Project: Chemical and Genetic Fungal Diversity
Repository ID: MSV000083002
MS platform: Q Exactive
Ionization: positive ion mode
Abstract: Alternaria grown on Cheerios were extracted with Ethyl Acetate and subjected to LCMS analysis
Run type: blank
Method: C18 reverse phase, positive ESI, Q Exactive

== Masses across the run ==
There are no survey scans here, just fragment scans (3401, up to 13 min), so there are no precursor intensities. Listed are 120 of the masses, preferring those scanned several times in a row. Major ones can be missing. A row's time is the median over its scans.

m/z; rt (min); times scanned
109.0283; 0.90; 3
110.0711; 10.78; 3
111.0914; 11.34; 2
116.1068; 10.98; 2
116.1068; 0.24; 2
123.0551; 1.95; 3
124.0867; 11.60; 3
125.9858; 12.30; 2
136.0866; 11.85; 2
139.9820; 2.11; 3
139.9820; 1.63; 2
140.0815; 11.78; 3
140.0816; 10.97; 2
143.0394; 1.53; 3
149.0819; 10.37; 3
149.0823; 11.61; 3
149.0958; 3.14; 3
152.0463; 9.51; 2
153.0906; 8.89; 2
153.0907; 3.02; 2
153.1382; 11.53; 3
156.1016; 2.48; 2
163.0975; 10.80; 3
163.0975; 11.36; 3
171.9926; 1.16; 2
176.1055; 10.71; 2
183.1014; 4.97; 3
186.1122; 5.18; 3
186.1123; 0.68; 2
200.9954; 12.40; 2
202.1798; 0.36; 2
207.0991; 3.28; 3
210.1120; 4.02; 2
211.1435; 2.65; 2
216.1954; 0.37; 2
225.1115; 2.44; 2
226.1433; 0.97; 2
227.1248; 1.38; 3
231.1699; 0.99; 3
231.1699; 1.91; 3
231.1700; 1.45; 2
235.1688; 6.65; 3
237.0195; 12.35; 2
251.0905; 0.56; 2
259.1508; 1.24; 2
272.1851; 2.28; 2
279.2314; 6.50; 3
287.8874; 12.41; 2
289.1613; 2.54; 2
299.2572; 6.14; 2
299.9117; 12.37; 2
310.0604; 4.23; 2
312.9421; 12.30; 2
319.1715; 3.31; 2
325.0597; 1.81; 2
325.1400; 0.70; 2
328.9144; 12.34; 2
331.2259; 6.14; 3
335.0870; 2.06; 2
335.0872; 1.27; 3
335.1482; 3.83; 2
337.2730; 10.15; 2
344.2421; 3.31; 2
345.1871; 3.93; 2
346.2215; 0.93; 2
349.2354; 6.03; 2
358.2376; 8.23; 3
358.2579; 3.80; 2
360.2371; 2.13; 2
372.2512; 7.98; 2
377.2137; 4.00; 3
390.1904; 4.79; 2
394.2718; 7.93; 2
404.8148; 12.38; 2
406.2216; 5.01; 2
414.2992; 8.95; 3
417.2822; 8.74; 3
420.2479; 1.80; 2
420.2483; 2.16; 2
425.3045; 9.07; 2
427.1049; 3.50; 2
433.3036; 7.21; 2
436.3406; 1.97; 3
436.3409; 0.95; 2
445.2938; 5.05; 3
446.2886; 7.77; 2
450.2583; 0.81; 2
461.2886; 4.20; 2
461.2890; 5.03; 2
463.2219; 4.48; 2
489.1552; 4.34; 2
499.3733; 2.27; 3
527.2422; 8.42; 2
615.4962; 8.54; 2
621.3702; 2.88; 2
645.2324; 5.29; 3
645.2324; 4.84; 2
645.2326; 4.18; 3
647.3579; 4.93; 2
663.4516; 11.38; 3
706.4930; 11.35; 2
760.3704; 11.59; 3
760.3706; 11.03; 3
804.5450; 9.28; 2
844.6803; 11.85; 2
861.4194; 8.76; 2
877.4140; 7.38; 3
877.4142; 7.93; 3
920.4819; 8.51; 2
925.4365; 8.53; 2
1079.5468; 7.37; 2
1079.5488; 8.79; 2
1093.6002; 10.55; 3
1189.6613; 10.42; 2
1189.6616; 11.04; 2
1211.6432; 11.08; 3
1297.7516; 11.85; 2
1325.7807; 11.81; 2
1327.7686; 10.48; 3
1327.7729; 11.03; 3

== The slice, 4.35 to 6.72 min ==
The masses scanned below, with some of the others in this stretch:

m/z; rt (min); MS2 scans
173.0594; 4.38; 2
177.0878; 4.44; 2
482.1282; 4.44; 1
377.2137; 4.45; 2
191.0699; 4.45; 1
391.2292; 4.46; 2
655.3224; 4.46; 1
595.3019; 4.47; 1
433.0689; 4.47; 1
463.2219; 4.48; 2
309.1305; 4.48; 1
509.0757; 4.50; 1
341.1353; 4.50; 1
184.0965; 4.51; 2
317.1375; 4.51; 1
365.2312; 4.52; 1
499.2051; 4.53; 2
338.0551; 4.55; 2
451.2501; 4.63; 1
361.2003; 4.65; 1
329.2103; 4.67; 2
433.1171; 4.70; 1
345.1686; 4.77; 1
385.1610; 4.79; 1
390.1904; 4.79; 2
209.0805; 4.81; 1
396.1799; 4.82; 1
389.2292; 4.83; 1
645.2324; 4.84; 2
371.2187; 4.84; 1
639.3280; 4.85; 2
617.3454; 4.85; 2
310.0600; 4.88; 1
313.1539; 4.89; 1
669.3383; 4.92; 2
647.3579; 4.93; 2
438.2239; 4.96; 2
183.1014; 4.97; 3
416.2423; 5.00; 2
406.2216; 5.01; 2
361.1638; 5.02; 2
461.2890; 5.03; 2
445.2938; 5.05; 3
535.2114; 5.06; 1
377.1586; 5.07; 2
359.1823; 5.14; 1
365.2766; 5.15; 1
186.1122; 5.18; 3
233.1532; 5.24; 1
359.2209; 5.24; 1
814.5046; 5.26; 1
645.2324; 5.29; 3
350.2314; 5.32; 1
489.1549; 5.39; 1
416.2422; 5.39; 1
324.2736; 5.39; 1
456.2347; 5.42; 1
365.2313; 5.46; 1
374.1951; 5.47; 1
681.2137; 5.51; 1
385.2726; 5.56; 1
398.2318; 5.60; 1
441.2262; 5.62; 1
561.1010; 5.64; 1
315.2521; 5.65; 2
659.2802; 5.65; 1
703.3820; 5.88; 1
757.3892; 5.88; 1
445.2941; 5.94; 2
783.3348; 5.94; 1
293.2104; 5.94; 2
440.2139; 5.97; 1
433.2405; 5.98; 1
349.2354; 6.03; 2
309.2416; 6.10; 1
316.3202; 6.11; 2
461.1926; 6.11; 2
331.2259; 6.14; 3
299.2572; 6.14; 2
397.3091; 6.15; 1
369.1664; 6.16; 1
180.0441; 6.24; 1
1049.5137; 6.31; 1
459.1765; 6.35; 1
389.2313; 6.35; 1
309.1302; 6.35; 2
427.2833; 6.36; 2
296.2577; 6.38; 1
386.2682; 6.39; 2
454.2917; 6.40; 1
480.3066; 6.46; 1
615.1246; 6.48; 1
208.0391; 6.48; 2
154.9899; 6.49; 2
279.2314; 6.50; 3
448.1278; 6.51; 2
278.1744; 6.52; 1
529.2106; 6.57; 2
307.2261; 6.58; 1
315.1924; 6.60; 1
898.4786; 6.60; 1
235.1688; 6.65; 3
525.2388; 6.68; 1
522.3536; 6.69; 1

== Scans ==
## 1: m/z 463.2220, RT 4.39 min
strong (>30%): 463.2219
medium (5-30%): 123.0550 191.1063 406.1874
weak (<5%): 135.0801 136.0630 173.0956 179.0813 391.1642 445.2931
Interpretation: Ion C27H31N2O5+, likely [M]+ of C27H31N2O5; structure open. (p = 0.79). Class: Benzene and substituted derivatives.
Chance of each structure for C27H31N2O5 [M]+: CC(C)(c1ccc(OCC(O)C[n+]2cccc(C(N)=O)c2)cc1)c1ccc(OCC2CO2)cc1 (in silico): 0.13; not listed: 0.87
Fragment ions: m/z 123.0550 C6H7N2O+; m/z 135.0801 C9H11O+; m/z 136.0630 C7H8N2O+•; m/z 173.0956 C12H13O+; m/z 179.0813 C9H11N2O2+; m/z 191.1063 C12H15O2+; m/z 391.1642 C23H23N2O4+; m/z 406.1874 C24H26N2O4+•; m/z 463.2219 C27H31N2O5+ precursor

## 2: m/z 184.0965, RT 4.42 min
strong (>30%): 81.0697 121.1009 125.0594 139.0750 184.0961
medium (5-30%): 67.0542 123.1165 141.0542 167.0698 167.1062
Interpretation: Ion C9H14NO3+, likely [M+H]+ of C9H13NO3; structure open. (p = 0.92).
Chance of each structure for C9H13NO3 [M+H]+: 3-Aipta, CC(=O)C1=C(O)C(C(C)C)NC1=O: 0.20; not listed: 0.80
Fragment ions: m/z 67.0542 C5H7+; m/z 81.0697 C6H9+; m/z 125.0594 C7H9O2+; m/z 139.0750 C8H11O2+; m/z 141.0542 C7H9O3+; m/z 167.0698 C9H11O3+; m/z 184.0961 C9H14NO3+ precursor

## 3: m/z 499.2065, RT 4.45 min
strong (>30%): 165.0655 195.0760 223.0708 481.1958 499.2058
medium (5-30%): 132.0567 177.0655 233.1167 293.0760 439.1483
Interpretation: Ion C26H31N2O8+, likely [M+H]+ of C26H30N2O8; structure open. (p = 0.86).
Fragment ions: m/z 132.0567 C9H8O+•; m/z 165.0655 C8H9N2O2+; m/z 177.0655 C9H9N2O2+; m/z 195.0760 C9H11N2O3+; m/z 223.0708 C10H11N2O4+; m/z 233.1167 C14H17O3+; m/z 293.0760 C13H13N2O6+; m/z 439.1483 C23H23N2O7+; m/z 481.1958 C26H29N2O7+; m/z 499.2058 C26H31N2O8+ precursor

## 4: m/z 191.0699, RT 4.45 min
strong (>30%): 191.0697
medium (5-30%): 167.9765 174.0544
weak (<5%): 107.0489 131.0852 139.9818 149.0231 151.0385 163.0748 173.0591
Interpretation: The ion is C11H11O3+. A better scan would help confirm this.

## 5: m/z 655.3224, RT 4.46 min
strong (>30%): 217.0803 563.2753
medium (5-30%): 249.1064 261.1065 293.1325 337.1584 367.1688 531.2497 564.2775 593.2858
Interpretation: Unassigned.

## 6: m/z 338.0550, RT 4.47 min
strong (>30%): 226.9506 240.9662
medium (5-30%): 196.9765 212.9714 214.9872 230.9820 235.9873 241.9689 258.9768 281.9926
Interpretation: Likely inorganic or metal-containing ion. (p = 0.80)

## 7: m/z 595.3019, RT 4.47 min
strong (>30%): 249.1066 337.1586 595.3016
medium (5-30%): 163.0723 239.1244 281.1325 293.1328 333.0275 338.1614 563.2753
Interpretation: Ion formula probably C36H44NaO6+. Another ion of the same compound would help confirm this. (p = 0.85).
Fragment ions: m/z 163.0723 C8H12NaO2+; m/z 239.1244 C11H20NaO4+; m/z 281.1325 C22H17+; m/z 293.1328 C23H17+; m/z 337.1586 C25H21O+; m/z 563.2753 C35H40NaO5+; m/z 595.3016 C36H44NaO6+ precursor

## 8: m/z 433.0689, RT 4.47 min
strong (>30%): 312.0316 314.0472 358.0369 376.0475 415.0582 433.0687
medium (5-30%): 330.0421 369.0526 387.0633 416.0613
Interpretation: Reads as iron adduct ion (FeC18H21N2O7+). (p = 0.57)

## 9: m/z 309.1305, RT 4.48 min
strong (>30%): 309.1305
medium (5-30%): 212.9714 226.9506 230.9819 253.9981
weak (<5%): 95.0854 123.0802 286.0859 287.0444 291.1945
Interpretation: Ion formula probably C14H22NaO6+. A better scan would help confirm this.

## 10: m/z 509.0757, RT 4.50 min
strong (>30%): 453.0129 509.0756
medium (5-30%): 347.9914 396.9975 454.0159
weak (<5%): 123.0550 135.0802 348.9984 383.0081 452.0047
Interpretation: Precursor loses C4H8 to 453.0129. Small ions: 135.0802 C9H11O+, 123.0550 C6H7N2O+.

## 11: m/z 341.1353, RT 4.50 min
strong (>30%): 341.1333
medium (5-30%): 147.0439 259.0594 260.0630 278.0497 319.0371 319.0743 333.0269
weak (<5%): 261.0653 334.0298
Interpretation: Unassigned.

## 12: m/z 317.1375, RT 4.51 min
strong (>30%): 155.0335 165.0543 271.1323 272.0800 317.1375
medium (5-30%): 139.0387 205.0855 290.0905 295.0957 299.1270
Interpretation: Ion C18H21O5+, likely [M+H]+ of C18H20O5; structure open. (p = 0.82).
Fragment ions: m/z 139.0387 C7H7O3+; m/z 155.0335 C7H7O4+; m/z 165.0543 C9H9O3+; m/z 205.0855 C12H13O3+; m/z 271.1323 C17H19O3+; m/z 299.1270 C18H19O4+; m/z 317.1375 C18H21O5+ precursor

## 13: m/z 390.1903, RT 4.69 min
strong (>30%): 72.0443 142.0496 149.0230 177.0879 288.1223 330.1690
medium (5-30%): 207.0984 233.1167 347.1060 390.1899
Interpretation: Ion C21H28NO6+, likely [M+H]+ of C21H27NO6; structure open. (p = 0.91).
Fragment ions: m/z 72.0443 C3H6NO+; m/z 142.0496 C6H8NO3+; m/z 149.0230 C8H5O3+; m/z 233.1167 C14H17O3+; m/z 288.1223 C16H18NO4+; m/z 330.1690 C19H24NO4+; m/z 390.1899 C21H28NO6+ precursor

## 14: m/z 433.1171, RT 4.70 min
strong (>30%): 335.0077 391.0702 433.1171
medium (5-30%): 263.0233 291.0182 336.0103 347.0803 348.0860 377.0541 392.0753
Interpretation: Best formula C17H14F2N8O4 as [M+H]+; not identified further.
Fragment ions: m/z 377.0541 C13H7F2N8O4+; m/z 391.0702 C14H9F2N8O4+; m/z 433.1171 C17H15F2N8O4+ precursor

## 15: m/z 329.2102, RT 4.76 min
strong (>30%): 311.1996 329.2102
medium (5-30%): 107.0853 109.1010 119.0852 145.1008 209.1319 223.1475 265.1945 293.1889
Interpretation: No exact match. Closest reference: 5,9-dimethyltetracyclo[11.2.1.0,.0,]hexadecane-5,14-dicarboxylic acid, CC1(C(=O)O)CCCC2(C)C3CCC4CC3(CCC12)CC4C(=O)O ([M+H-H2O]+ 317.2111), shifted by +12.0000 (+C). That gives C21H29O3+. The formula is firmer than the structure.
Fragment ions: m/z 107.0853 C8H11+; m/z 119.0852 C9H11+; m/z 145.1008 C11H13+; m/z 209.1319 C16H17+; m/z 223.1475 C17H19+; m/z 265.1945 C20H25+; m/z 293.1889 C21H25O+; m/z 311.1996 C21H27O2+; m/z 329.2102 C21H29O3+ precursor

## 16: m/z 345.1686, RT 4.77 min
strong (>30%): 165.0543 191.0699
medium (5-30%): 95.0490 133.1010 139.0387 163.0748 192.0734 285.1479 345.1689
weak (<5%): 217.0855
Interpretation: The ion is C20H25O5+. (p = 1.00).
Fragment ions: m/z 95.0490 C6H7O+; m/z 133.1010 C10H13+; m/z 139.0387 C7H7O3+; m/z 163.0748 C10H11O2+; m/z 165.0543 C9H9O3+; m/z 191.0699 C11H11O3+; m/z 217.0855 C13H13O3+; m/z 285.1479 C18H21O3+; m/z 345.1689 C20H25O5+ precursor

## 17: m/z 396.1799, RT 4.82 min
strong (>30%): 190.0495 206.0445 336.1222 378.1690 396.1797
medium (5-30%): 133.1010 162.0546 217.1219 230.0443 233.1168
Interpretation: Ion C23H26NO5+, likely [M+H]+ of C23H25NO5; structure open. (p = 0.78).
Fragment ions: m/z 133.1010 C10H13+; m/z 162.0546 C9H8NO2+; m/z 190.0495 C10H8NO3+; m/z 206.0445 C10H8NO4+; m/z 217.1219 C14H17O2+; m/z 230.0443 C12H8NO4+; m/z 233.1168 C14H17O3+; m/z 336.1222 C20H18NO4+; m/z 378.1690 C23H24NO4+; m/z 396.1797 C23H26NO5+ precursor

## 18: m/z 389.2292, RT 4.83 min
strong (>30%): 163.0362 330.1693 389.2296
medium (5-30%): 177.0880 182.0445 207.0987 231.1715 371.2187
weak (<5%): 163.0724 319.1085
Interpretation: Ion C21H34NaO5+, likely [M+Na]+ of C21H34O5; structure open. (p = 0.91).
Fragment ions: m/z 163.0362 C7H8NaO3+; m/z 163.0724 C8H12NaO2+; m/z 177.0880 C9H14NaO2+; m/z 207.0987 C10H16NaO3+; m/z 231.1715 C14H24NaO+; m/z 371.2187 C21H32NaO4+; m/z 389.2296 C21H34NaO5+ precursor

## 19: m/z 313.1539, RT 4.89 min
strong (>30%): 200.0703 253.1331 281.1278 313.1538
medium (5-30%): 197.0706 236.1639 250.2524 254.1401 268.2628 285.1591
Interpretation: Ion formula probably C18H21N2O3+. (p = 0.77).
Fragment ions: m/z 197.0706 C12H9N2O+; m/z 200.0703 C12H10NO2+; m/z 253.1331 C16H17N2O+; m/z 254.1401 C16H18N2O+•; m/z 281.1278 C17H17N2O2+; m/z 285.1591 C17H21N2O2+; m/z 313.1538 C18H21N2O3+ precursor

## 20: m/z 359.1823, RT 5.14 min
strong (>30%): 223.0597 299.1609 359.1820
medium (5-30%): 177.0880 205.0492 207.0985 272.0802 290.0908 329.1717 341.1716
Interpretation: Ion C19H28NaO5+, likely [M+Na]+ of C19H28O5; structure open. (p = 0.92).
Fragment ions: m/z 177.0880 C9H14NaO2+; m/z 205.0492 C11H9O4+; m/z 207.0985 C10H16NaO3+; m/z 223.0597 C11H11O5+; m/z 299.1609 C17H24NaO3+; m/z 329.1717 C18H26NaO4+; m/z 341.1716 C19H26NaO4+; m/z 359.1820 C19H28NaO5+ precursor

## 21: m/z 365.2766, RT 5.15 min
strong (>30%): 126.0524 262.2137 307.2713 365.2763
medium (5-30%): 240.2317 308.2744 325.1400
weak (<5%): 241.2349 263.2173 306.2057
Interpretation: [M+Na]+ of C19H38N2O3: Lauramidopropyl betaine, CCCCCCCCCCCC(=O)NCCC[N+](C)(C)CC(=O)[O-], or an isomer much like it. (p = 0.91). Class: Carboxylic acids and derivatives.
Fragment ions: m/z 126.0524 C4H9NNaO2+; m/z 240.2317 C15H30NO+; m/z 262.2137 C15H29NNaO+; m/z 307.2713 C17H36N2NaO+; m/z 365.2763 C19H38N2NaO3+ precursor

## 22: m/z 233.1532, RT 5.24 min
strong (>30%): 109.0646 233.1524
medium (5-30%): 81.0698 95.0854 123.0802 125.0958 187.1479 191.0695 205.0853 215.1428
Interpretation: Ion C15H21O2+, likely [M+H]+ of C15H20O2; structure open. (p = 0.80).
Fragment ions: m/z 81.0698 C6H9+; m/z 95.0854 C7H11+; m/z 109.0646 C7H9O+; m/z 123.0802 C8H11O+; m/z 125.0958 C8H13O+; m/z 187.1479 C14H19+; m/z 215.1428 C15H19O+; m/z 233.1524 C15H21O2+ precursor

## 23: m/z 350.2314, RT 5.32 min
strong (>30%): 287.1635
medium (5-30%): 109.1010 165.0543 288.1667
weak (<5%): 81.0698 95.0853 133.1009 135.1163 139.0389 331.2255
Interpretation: The ion is C20H32NO4+. Another ion of the same compound would help confirm this. (p = 0.95).
Fragment ions: m/z 109.1010 C8H13+; m/z 165.0543 C9H9O3+; m/z 287.1635 C18H23O3+

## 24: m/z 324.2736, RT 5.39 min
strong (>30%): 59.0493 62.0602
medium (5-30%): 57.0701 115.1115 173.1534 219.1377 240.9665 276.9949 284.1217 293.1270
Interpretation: The ion is C16H38NO5+. (p = 0.99). Class: Organooxygen compounds.
Fragment ions: m/z 57.0701 C4H9+; m/z 59.0493 C3H7O+; m/z 115.1115 C7H15O+; m/z 173.1534 C10H21O2+

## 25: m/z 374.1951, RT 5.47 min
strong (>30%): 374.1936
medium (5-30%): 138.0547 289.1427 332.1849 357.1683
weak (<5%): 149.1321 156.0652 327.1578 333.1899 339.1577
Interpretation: The ion is C21H28NO5+. (p = 0.96).
Fragment ions: m/z 138.0547 C7H8NO2+; m/z 149.1321 C11H17+; m/z 156.0652 C7H10NO3+; m/z 289.1427 C17H21O4+; m/z 327.1578 C20H23O4+; m/z 332.1849 C19H26NO4+; m/z 339.1577 C21H23O4+; m/z 357.1683 C21H25O5+; m/z 374.1936 C21H28NO5+ precursor

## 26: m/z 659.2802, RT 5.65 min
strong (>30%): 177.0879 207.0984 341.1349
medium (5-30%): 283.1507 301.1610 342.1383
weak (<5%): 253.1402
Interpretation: Formula candidates: C36H44NaO10+ 0.27.

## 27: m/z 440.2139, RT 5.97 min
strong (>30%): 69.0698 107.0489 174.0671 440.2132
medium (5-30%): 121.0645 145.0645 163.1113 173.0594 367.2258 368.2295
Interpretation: Ion C26H31O6+, likely [M+H]+ of C26H30O6; structure open. The selected precursor is its M+1 isotope peak. (p = 0.79)

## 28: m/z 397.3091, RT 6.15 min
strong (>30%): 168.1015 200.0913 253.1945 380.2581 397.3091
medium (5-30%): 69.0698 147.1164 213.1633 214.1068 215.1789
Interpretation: The ion is C27H41O2+. (p = 0.99).
Chance of each structure: diosgenin, CC1CCC2(OC1)OC1CC3C4CC=C5CC(O)CCC5(C)C4CCC3(C)C1C2C as [M+H-H2O]+: 0.24; Spirosta-3,5-diene, CC1CCC2(OC1)OC1CC3C4CC=C5C=CCCC5(C)C4CCC3(C)C1C2C as [M+H]+: 0.07; C=C1C2CC3C(CCC4CC(O)CCC43C)C2CC2OC3(CCC(C)CO3)C(C)C12 as [M+H-H2O]+: 0.04; Chlorogenin, CC1CCC2(OC1)OC1CC3C4CC(O)C5CC(O)CCC5(C)C4CCC3(C)C1C2C as [M+H-2H2O]+: 0.04; not listed: 0.61
Fragment ions: m/z 69.0698 C5H9+; m/z 147.1164 C11H15+; m/z 213.1633 C16H21+; m/z 215.1789 C16H23+; m/z 253.1945 C19H25+; m/z 397.3091 C27H41O2+ precursor

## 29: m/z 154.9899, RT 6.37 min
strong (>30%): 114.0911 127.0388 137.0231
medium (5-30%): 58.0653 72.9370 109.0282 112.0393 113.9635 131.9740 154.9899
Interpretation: Reads as iron adduct ion (FeC4H7N2O+). A better scan would help confirm this. (p = 0.91)

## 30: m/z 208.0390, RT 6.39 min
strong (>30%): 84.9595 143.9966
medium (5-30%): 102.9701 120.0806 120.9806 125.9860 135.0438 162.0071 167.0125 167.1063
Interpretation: Reads as calcium adduct ion (CaC7H10N3O2+). (p = 0.63)

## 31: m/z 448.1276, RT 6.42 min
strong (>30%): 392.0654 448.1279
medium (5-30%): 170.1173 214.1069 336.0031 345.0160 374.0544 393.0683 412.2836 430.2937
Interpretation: Precursor loses C4H8 to 392.0654. Small ions: 170.1173 C9H16NO2+. Formula candidates: C18H28NO8P2+ 0.34.

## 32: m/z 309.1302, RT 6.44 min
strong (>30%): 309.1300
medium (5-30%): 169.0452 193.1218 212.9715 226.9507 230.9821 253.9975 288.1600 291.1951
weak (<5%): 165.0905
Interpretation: Ion formula probably C14H22NaO6+. A better scan would help confirm this.

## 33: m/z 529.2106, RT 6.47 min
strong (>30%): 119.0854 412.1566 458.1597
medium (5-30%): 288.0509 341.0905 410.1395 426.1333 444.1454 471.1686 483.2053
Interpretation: Tentatively Asperphenamate, O=C(NC(COC(=O)C(Cc1ccccc1)NC(=O)c1ccccc1)Cc1ccccc1)c1ccccc1 (C32H30N2O4, [M+Na]+). A better scan would help confirm this. (p = 0.57).
Chance of each structure for C32H30N2O4 [M+Na]+: Asperphenamate, O=C(NC(COC(=O)C(Cc1ccccc1)NC(=O)c1ccccc1)Cc1ccccc1)c1ccccc1: 0.57; not listed: 0.43
Fragment ions: m/z 119.0854 C9H11+; m/z 341.0905 C21H13N2O3+; m/z 410.1395 C26H20NO4+; m/z 412.1566 C29H20N2O+•; m/z 426.1333 C27H19N2NaO2+•; m/z 483.2053 C31H28N2NaO2+

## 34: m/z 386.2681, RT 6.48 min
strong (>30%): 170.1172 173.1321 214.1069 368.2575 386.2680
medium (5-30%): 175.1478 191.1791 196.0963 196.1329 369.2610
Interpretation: Ion C24H36NO3+, likely [M+H]+ of C24H35NO3; structure open. (p = 0.92).
Fragment ions: m/z 170.1172 C9H16NO2+; m/z 173.1321 C13H17+; m/z 175.1478 C13H19+; m/z 191.1791 C14H23+; m/z 196.0963 C10H14NO3+; m/z 196.1329 C11H18NO2+; m/z 368.2575 C24H34NO2+; m/z 386.2680 C24H36NO3+ precursor

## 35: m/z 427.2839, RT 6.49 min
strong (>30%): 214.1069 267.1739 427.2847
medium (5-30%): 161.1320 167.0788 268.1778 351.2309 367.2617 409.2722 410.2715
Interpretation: Ion C27H39O4+, likely [M+H]+ of C27H38O4; structure open. (p = 0.82). Class: Steroids and steroid derivatives.
Fragment ions: m/z 161.1320 C12H17+; m/z 267.1739 C19H23O+; m/z 351.2309 C24H31O2+; m/z 367.2617 C25H35O2+; m/z 409.2722 C27H37O3+; m/z 427.2847 C27H39O4+ precursor

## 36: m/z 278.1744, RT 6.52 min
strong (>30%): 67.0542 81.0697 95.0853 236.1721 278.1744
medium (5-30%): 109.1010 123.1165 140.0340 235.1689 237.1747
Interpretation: Ion C16H24NO3+, likely [M+H]+ of C16H23NO3; structure open. (p = 0.93).
Chance of each structure for C16H23NO3 [M+H]+: Cordypyridone B, C=CC1(C)CC(C)CC(C)C1c1c(O)ccn(O)c1=O: 0.11; C=CCC1CC(C)CC(C)C1c1c(O)ccn(O)c1=O: 0.04; CC1CC(C)C2c3c(ccn(O)c3=O)OC(C)C2(C)C1: 0.03; not listed: 0.82
Fragment ions: m/z 67.0542 C5H7+; m/z 81.0697 C6H9+; m/z 95.0853 C7H11+; m/z 109.1010 C8H13+; m/z 123.1165 C9H15+; m/z 140.0340 C6H6NO3+; m/z 235.1689 C15H23O2+; m/z 278.1744 C16H24NO3+ precursor

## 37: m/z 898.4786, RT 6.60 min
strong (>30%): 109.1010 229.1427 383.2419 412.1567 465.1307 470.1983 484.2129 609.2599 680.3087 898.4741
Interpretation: Small ions: 109.1010 C8H13+.

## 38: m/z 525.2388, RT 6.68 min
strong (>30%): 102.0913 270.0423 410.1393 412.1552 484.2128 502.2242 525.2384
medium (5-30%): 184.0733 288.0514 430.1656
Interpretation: Small ions: 102.0913 C5H12NO+.

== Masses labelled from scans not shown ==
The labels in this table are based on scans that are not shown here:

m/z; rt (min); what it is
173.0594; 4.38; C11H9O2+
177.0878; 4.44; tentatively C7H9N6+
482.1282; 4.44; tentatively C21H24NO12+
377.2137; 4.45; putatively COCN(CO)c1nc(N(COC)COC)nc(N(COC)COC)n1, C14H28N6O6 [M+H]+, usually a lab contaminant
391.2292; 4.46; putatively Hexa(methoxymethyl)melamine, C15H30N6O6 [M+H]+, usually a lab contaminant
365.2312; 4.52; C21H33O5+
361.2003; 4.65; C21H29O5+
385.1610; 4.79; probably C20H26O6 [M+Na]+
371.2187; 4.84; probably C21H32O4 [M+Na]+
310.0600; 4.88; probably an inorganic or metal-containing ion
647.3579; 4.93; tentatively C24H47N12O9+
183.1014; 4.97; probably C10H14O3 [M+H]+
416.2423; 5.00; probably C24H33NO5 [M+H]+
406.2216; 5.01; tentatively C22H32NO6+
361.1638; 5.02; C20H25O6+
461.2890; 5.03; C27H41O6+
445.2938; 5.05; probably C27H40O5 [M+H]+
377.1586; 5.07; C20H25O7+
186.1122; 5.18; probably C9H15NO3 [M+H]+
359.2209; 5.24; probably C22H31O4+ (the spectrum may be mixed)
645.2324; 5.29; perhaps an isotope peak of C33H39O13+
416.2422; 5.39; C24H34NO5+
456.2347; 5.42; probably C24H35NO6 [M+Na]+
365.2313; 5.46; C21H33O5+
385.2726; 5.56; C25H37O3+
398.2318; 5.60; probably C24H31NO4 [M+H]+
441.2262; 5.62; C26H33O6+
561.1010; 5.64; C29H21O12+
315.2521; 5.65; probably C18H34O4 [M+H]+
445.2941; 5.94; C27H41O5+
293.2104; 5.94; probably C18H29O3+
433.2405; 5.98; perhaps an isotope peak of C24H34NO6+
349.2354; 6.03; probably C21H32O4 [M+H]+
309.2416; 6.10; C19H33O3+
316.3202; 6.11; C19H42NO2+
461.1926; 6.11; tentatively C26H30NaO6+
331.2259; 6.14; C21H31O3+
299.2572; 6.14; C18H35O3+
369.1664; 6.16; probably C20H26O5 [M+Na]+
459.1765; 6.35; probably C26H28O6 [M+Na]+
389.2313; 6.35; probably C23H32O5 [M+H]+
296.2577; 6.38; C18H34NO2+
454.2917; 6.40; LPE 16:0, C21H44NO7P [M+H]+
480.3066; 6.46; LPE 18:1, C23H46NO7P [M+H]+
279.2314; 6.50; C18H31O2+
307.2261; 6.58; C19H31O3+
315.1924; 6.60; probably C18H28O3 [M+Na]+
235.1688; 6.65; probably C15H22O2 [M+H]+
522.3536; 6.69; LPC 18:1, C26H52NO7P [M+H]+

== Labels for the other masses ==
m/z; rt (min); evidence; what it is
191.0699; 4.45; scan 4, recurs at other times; probably C11H11O3+ (perhaps background, or a peak's tail)
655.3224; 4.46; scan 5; no label
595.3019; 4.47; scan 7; tentatively C36H44NaO6+
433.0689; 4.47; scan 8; probably an iron adduct ion
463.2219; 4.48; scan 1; probably C27H31N2O5 [M]+
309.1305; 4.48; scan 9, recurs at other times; tentatively C14H22NaO6+ (perhaps background, or a peak's tail)
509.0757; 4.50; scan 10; no label
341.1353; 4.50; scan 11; no label
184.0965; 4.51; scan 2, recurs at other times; probably C9H13NO3 [M+H]+ (perhaps background, or a peak's tail)
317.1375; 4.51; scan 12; probably C18H20O5 [M+H]+
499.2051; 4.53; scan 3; probably C26H30N2O8 [M+H]+
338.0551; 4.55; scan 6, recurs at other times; probably an inorganic or metal-containing ion (perhaps background, or a peak's tail)
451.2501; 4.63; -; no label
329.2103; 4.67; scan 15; C21H29O3+
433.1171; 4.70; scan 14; probably C17H14F2N8O4 [M+H]+
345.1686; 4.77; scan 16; C20H25O5+
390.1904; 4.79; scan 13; probably C21H27NO6 [M+H]+
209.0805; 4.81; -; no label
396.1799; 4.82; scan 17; probably C23H25NO5 [M+H]+
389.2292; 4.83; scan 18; probably C21H34O5 [M+Na]+
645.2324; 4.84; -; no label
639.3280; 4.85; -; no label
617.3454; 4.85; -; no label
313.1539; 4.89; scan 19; tentatively C18H21N2O3+
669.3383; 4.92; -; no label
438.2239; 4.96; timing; probably [M+Na]+ of the molecule that gives 416.2423 (C24H33NO5)
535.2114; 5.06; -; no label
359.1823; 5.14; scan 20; probably C19H28O5 [M+Na]+
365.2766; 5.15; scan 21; Lauramidopropyl betaine or an isomer, C19H38N2O3 [M+Na]+, usually a lab contaminant
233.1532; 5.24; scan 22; probably C15H20O2 [M+H]+
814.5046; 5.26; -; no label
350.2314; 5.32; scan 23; probably C20H32NO4+
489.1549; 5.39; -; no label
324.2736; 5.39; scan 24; C16H38NO5+
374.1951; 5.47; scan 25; C21H28NO5+
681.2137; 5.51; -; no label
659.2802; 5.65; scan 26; no label
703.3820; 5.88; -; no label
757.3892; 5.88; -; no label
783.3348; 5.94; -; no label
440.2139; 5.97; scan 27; perhaps an isotope peak of C26H31O6+
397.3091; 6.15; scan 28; C27H41O2+
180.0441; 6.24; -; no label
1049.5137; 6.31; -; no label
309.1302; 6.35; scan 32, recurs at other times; tentatively C14H22NaO6+ (perhaps background, or a peak's tail)
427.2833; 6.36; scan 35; probably C27H38O4 [M+H]+
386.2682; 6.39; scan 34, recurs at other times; probably C24H35NO3 [M+H]+ (perhaps background, or a peak's tail)
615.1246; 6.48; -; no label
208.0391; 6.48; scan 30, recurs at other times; probably a calcium adduct ion (perhaps background, or a peak's tail)
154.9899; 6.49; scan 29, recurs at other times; probably an iron adduct ion (perhaps background, or a peak's tail)
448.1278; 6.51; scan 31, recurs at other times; no label (perhaps background, or a peak's tail)
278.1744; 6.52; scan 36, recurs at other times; probably C16H23NO3 [M+H]+ (perhaps background, or a peak's tail)
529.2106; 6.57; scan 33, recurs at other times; tentatively Asperphenamate, C32H30N2O4 [M+Na]+ (perhaps background, or a peak's tail)
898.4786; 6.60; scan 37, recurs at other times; no label (perhaps background, or a peak's tail)
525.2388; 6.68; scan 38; no label

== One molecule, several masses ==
- At 5.00 min, 2 masses probably come from one molecule, C24H33NO5: 416.2423 [M+H]+ and 438.2239 [M+Na]+.